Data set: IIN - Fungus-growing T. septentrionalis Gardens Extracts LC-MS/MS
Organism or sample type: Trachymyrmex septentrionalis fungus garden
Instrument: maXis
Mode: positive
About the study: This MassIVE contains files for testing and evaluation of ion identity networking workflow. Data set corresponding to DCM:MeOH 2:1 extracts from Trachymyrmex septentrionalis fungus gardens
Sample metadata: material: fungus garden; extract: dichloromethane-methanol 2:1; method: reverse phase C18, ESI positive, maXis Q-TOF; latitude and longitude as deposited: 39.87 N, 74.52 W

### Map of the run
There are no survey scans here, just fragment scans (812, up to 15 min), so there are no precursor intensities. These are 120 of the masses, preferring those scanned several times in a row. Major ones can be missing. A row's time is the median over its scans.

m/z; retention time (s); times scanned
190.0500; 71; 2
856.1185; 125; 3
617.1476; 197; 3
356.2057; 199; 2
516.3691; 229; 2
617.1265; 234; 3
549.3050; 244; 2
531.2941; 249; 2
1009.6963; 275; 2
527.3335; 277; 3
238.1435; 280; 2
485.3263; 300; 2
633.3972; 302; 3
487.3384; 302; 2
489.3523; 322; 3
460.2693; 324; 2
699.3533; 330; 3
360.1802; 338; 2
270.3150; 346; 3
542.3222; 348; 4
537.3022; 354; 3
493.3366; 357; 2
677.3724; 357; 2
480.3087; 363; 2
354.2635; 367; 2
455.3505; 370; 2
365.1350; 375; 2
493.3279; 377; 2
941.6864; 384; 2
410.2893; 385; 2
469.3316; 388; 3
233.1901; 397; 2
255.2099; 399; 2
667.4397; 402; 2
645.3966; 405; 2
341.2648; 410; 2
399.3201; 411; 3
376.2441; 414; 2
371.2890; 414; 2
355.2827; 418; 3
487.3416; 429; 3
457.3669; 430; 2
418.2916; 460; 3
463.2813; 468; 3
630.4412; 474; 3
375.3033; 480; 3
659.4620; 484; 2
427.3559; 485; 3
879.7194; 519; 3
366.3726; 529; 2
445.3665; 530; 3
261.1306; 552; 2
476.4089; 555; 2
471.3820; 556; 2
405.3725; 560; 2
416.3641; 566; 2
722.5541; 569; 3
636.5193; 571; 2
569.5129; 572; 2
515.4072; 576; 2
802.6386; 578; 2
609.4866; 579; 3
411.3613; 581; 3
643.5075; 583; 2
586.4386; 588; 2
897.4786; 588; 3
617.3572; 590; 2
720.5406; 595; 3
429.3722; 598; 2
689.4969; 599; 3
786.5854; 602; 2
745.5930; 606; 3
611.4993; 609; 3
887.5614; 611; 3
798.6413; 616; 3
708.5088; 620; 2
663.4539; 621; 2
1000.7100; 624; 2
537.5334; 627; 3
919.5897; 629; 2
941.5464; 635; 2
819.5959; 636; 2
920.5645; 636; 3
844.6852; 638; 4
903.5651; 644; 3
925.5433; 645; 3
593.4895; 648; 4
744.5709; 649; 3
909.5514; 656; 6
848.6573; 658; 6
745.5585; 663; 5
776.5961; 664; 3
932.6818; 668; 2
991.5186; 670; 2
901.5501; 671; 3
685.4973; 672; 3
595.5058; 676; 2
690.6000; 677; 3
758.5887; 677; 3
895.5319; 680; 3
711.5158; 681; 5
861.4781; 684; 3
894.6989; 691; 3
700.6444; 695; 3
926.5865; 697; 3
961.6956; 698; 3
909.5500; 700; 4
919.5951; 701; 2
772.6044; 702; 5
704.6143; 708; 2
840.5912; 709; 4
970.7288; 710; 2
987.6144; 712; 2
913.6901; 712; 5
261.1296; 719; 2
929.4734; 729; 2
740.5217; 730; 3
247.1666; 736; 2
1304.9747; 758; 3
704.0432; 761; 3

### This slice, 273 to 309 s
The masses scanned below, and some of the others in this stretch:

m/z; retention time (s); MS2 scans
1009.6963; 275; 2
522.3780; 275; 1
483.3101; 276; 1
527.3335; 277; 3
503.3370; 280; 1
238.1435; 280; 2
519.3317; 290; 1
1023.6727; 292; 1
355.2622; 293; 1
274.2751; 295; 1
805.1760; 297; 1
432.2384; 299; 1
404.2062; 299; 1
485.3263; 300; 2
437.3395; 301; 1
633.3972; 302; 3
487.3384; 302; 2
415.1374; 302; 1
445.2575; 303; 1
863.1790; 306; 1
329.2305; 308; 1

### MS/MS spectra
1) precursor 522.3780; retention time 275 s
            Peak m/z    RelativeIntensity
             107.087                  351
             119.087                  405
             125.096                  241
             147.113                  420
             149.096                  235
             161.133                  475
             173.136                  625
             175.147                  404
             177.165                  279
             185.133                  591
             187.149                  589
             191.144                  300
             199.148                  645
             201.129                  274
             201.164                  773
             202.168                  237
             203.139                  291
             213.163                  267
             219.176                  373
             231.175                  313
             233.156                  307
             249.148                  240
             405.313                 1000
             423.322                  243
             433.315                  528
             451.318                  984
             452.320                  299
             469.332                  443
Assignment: Tentative composition C30H52NO6+. Estimated probability 0.89.
Structure candidates for C30H48O6 [M+NH4]+, most likely first: Roxburic acid, CC1CCC2(C(=O)O)CCC3(C)C(=CCC4C5(C)CC(O)C(O)C(C)(C)C5CC(O)C43C)C2C1(C)O (0.09); CC1(C(=O)O)CC(O)C2(C)C(O)CC3(C)C(=CCC4C5(C)CC(O)C(O)C(C)(C)C5CCC43C)C2C1 (0.04); CC1(C)CCC2(C(=O)O)CC(O)C3(C)C(=CCC4C5(C)CC(O)C(O)C(C)(C)C5CC(O)C43C)C2C1 (0.03); something else (0.84)
Fragment ions: 469.332 C30H45O4+ (2 H2O + NH3 lost); 451.318 C30H43O3+; 423.322 C29H43O2+; 405.313 C29H41O+; 249.148 C15H21O3+; 231.175 C16H23O+; 213.163 C16H21+; 201.164 C15H21+; 201.129 C14H17O+; 199.148 C15H19+; 191.144 C13H19O+; 187.149 C14H19+; 185.133 C14H17+; 177.165 C13H21+; 175.147 C13H19+; 161.133 C12H17+; 149.096 C10H13O+; 125.096 C8H13O+; 107.087 C8H11+

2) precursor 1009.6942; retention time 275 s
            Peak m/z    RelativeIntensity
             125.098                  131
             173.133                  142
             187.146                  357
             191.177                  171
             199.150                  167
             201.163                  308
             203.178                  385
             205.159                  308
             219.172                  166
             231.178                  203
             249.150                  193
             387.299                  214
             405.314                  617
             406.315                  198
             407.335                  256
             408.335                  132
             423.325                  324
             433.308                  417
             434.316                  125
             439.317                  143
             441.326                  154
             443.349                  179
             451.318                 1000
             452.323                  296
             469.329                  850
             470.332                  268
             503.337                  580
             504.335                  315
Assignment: Low-mass fragments fit 173.133 C13H17+.

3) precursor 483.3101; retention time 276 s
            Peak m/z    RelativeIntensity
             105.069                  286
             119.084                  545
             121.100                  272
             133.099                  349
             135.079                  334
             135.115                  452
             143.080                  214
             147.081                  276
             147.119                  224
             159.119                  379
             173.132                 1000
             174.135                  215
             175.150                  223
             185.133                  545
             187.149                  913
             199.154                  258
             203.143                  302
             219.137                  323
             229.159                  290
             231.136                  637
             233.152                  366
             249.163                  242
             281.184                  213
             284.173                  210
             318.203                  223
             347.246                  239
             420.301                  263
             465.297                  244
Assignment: Tentative composition C30H43O5+. The call may need more than this one scan. Estimated probability 0.64.
Fragment ions: 465.297 C30H41O4+ (H2O lost); 249.163 C19H21+; 233.152 C15H21O2+; 231.136 C15H19O2+; 229.159 C16H21O+; 219.137 C14H19O2+; 203.143 C14H19O+; 187.149 C14H19+; 185.133 C14H17+; 173.132 C13H17+; 147.081 C10H11O+; 135.079 C9H11O+; 121.100 C9H13+; 119.084 C9H11+; 105.069 C8H9+

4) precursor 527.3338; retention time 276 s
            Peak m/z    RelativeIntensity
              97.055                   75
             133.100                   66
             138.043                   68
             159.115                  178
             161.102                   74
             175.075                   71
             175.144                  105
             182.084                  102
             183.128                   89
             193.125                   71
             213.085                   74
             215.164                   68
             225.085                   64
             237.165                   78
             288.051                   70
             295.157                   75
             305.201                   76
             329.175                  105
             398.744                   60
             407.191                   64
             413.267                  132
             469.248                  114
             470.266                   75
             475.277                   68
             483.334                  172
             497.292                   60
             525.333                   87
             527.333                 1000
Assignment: Tentative composition C30H48NaO6+. This ion alone may not settle the call.

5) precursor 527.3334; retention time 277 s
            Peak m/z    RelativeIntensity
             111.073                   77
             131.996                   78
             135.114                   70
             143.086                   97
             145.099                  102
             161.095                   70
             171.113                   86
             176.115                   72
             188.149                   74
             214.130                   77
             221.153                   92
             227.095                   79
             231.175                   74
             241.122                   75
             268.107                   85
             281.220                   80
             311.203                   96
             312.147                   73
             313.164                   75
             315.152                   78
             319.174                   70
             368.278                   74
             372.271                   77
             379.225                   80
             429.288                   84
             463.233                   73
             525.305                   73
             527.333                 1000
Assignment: Tentative composition C30H48NaO6+. This ion alone may not settle the call.

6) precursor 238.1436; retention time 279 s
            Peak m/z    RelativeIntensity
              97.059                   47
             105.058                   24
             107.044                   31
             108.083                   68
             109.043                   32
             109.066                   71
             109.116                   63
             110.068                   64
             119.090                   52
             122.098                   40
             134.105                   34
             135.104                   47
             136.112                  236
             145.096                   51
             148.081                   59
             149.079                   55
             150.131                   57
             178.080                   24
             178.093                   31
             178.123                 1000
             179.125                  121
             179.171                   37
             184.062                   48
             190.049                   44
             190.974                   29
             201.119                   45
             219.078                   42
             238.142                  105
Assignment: Likely formula C13H19NO3 ([M+H]+, ion C13H20NO3+). This scan alone may not settle the call. Estimated probability 0.83.
Fragment ions: 238.142 precursor; 178.123 C11H16NO+ (C2H4O2 lost); 136.112 C9H14N+

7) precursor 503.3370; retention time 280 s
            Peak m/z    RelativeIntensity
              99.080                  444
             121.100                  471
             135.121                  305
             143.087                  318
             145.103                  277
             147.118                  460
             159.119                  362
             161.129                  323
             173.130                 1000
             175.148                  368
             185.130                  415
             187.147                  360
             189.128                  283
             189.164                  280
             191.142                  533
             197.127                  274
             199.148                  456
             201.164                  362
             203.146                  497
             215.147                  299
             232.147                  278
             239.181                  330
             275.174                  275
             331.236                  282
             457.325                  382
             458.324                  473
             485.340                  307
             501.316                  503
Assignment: Tentative composition C30H47O6+. Some main peaks are unassigned, so the spectrum may be mixed.

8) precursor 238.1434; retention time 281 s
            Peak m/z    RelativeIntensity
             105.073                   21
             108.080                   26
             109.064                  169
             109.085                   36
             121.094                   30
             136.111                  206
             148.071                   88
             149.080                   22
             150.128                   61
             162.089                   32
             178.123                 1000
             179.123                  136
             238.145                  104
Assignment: Likely formula C13H19NO3 ([M+H]+, ion C13H20NO3+). This scan alone may not settle the call. Estimated probability 0.83.
Fragment ions: 238.145 precursor; 178.123 C11H16NO+ (C2H4O2 lost); 150.128 C10H16N+ (C3H4O3 lost); 136.111 C9H14N+; 109.064 C7H9O+

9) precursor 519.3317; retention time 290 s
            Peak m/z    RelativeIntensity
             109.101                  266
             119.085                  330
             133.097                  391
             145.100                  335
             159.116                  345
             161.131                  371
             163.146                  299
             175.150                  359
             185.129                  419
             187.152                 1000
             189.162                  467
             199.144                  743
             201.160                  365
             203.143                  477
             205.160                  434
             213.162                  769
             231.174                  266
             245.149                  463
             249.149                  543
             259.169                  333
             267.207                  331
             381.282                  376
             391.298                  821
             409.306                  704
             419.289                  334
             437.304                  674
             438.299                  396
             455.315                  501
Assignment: The ion is C30H47O7+.

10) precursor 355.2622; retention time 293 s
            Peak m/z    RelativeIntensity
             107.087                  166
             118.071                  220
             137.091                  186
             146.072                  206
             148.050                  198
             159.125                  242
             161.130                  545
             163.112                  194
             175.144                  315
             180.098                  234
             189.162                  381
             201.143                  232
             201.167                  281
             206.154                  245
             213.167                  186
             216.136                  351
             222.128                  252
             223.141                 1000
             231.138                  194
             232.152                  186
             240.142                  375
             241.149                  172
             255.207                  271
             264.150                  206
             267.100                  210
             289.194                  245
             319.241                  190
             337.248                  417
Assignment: Neutral losses: 2 H2O to 319.241. Low-mass fragments fit 107.087 C8H11+.

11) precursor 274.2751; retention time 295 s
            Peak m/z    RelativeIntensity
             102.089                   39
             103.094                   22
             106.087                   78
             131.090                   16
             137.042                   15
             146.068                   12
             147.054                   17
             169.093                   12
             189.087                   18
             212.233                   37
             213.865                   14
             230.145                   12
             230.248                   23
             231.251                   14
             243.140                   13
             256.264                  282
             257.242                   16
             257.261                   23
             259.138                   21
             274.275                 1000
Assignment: Likely formula C16H35NO2 ([M+H]+, ion C16H36NO2+). This scan alone may not settle the call. Estimated probability 0.76.
Structure candidates for C16H35NO2 [M+H]+, most likely first: Lauryldiethanolamine, CCCCCCCCCCCCN(CCO)CCO (0.24); something else (0.76)
Fragment ions: 274.275 precursor; 256.264 C16H34NO+ (H2O lost); 230.248 C14H32NO+ (C2H4O lost); 106.087 C4H12NO2+

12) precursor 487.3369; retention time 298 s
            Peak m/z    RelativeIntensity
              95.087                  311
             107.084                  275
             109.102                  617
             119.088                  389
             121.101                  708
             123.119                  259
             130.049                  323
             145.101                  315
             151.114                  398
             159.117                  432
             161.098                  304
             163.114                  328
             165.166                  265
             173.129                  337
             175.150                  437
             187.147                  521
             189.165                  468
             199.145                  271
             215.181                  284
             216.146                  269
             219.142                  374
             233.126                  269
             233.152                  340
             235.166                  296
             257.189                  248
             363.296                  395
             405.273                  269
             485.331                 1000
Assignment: Tentative composition C30H47O5+. This scan alone may not settle the call. Some main peaks are unassigned, so the spectrum may be mixed.

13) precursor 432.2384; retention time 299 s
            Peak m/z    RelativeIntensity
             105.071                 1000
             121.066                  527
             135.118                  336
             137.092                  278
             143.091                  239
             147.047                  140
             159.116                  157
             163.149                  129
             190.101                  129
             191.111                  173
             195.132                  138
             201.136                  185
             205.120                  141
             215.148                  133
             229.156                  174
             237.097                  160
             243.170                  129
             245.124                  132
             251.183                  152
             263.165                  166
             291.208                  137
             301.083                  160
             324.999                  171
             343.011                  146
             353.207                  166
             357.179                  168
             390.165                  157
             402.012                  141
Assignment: The ion is C24H34NO6+. This scan alone may not settle the call. Some main peaks are unassigned, so the spectrum may be mixed.

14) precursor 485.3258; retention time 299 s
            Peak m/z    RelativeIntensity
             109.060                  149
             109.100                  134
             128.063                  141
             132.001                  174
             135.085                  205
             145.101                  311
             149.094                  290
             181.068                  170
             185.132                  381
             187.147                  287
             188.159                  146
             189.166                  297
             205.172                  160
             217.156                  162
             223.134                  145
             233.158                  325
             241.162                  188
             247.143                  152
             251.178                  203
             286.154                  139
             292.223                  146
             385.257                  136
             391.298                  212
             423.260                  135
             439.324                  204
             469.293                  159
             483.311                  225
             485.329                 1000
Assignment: The ion is C30H45O5+. This scan alone may not settle the call.

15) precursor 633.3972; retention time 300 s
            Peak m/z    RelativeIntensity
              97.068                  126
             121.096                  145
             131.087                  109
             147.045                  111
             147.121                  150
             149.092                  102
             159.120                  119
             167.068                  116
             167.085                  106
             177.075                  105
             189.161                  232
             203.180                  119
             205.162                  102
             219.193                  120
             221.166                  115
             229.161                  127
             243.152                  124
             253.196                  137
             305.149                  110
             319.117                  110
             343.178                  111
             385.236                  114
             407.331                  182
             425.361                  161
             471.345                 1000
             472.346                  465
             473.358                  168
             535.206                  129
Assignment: The ion is C36H57O9+. This scan alone may not settle the call. Some main peaks are unassigned, so the spectrum may be mixed.

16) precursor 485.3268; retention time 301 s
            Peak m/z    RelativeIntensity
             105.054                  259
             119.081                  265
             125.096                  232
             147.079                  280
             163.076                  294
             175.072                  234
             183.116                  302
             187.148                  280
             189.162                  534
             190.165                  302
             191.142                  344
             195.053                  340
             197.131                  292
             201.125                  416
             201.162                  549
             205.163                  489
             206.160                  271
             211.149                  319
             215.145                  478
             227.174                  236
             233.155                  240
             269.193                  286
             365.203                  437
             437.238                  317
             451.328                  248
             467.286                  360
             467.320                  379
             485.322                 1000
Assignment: The ion is C30H45O5+. This scan alone may not settle the call.

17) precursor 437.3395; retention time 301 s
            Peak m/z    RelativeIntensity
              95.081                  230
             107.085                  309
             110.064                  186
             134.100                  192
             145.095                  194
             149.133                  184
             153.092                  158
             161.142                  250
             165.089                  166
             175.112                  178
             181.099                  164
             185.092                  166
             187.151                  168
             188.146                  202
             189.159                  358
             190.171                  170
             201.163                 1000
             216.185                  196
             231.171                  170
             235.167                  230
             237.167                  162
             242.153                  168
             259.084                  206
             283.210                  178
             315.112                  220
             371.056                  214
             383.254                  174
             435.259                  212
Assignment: Tentative composition C30H45O2+. Some main peaks are unassigned, so the spectrum may be mixed.

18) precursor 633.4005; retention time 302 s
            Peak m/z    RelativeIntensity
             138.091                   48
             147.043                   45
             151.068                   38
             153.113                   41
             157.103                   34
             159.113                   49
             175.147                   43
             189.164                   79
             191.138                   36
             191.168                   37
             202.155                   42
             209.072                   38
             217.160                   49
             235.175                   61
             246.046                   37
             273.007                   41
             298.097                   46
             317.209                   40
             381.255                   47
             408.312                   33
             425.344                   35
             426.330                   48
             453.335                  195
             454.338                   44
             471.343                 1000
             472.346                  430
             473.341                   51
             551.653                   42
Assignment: Likely formula C36H56O9 ([M+H]+, ion C36H57O9+). This scan alone may not settle the call. Estimated probability 0.72.
Structure candidates for C36H56O9 [M+H]+, most likely first: CC1(C(=O)OC2OC(CO)C(O)C(O)C2O)CCC2(C)CCC3(C)C(=CC(=O)C4C5(C)CCC(O)C(C)(C)C5CCC43C)C2C1 (0.15); CC1(C)CCC2(C(=O)OC3OC(CO)C(O)C(O)C3O)CCC3(C)C(=CC(=O)C4C5(C)CCC(O)C(C)(C)C5CCC43C)C2C1 (0.04); something else (0.81)
Fragment ions: 473.341 C33H45O2+; 471.343 C30H47O4+; 453.335 C30H45O3+; 317.209 C20H29O3+; 217.160 C15H21O+; 189.164 C14H21+; 175.147 C13H19+

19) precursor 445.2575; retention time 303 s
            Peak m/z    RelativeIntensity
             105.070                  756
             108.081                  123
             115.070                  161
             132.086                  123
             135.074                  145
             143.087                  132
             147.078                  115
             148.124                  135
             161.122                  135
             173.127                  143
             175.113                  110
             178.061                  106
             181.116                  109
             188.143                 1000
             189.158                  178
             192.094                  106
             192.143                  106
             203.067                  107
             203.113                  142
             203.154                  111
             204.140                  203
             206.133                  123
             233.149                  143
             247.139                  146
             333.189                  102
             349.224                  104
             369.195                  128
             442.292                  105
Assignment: Low-mass fragments fit 108.081 C7H10N+, 105.070 C8H9+.

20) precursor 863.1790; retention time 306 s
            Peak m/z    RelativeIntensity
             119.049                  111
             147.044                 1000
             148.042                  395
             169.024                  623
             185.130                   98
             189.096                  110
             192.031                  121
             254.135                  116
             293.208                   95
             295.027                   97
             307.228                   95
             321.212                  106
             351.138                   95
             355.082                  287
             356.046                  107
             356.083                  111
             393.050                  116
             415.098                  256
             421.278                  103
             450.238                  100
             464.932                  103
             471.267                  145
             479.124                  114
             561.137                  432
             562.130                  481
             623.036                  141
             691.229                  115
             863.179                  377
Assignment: Tentative composition C43H36NaO18+. This ion alone may not settle the call. Estimated probability 0.71.
Fragment ions: 863.179 precursor; 169.024 C9H6NaO2+; 147.044 C9H7O2+; 119.049 C8H7O+

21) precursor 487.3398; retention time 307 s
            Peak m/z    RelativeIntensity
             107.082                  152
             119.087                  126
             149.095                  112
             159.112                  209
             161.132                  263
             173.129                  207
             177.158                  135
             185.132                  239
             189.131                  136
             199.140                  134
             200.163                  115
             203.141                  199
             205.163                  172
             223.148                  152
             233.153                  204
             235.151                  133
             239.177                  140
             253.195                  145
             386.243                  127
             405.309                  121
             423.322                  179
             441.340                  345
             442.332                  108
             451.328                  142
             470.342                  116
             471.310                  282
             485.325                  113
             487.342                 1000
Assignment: The ion is C30H47O5+.

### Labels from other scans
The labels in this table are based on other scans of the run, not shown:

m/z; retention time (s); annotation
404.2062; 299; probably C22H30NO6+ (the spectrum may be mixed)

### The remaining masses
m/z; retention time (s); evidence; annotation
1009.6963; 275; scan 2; unknown
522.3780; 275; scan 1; tentatively C30H52NO6+
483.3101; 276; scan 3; tentatively C30H43O5+
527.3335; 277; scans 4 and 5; tentatively C30H48NaO6+
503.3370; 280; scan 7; tentatively C30H47O6+ (the spectrum may be mixed)
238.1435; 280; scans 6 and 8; probably C13H19NO3 [M+H]+
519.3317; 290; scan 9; probably C30H47O7+
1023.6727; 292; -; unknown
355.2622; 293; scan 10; unknown
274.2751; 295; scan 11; probably C16H35NO2 [M+H]+
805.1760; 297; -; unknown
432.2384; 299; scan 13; probably C24H34NO6+ (the spectrum may be mixed)
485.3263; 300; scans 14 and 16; probably C30H45O5+
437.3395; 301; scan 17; tentatively C30H45O2+ (the spectrum may be mixed)
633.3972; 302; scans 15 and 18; probably C36H56O9 [M+H]+
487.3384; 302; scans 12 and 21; tentatively C30H47O5+ (the spectrum may be mixed)
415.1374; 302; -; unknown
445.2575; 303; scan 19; unknown
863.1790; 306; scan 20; tentatively C43H36NaO18+
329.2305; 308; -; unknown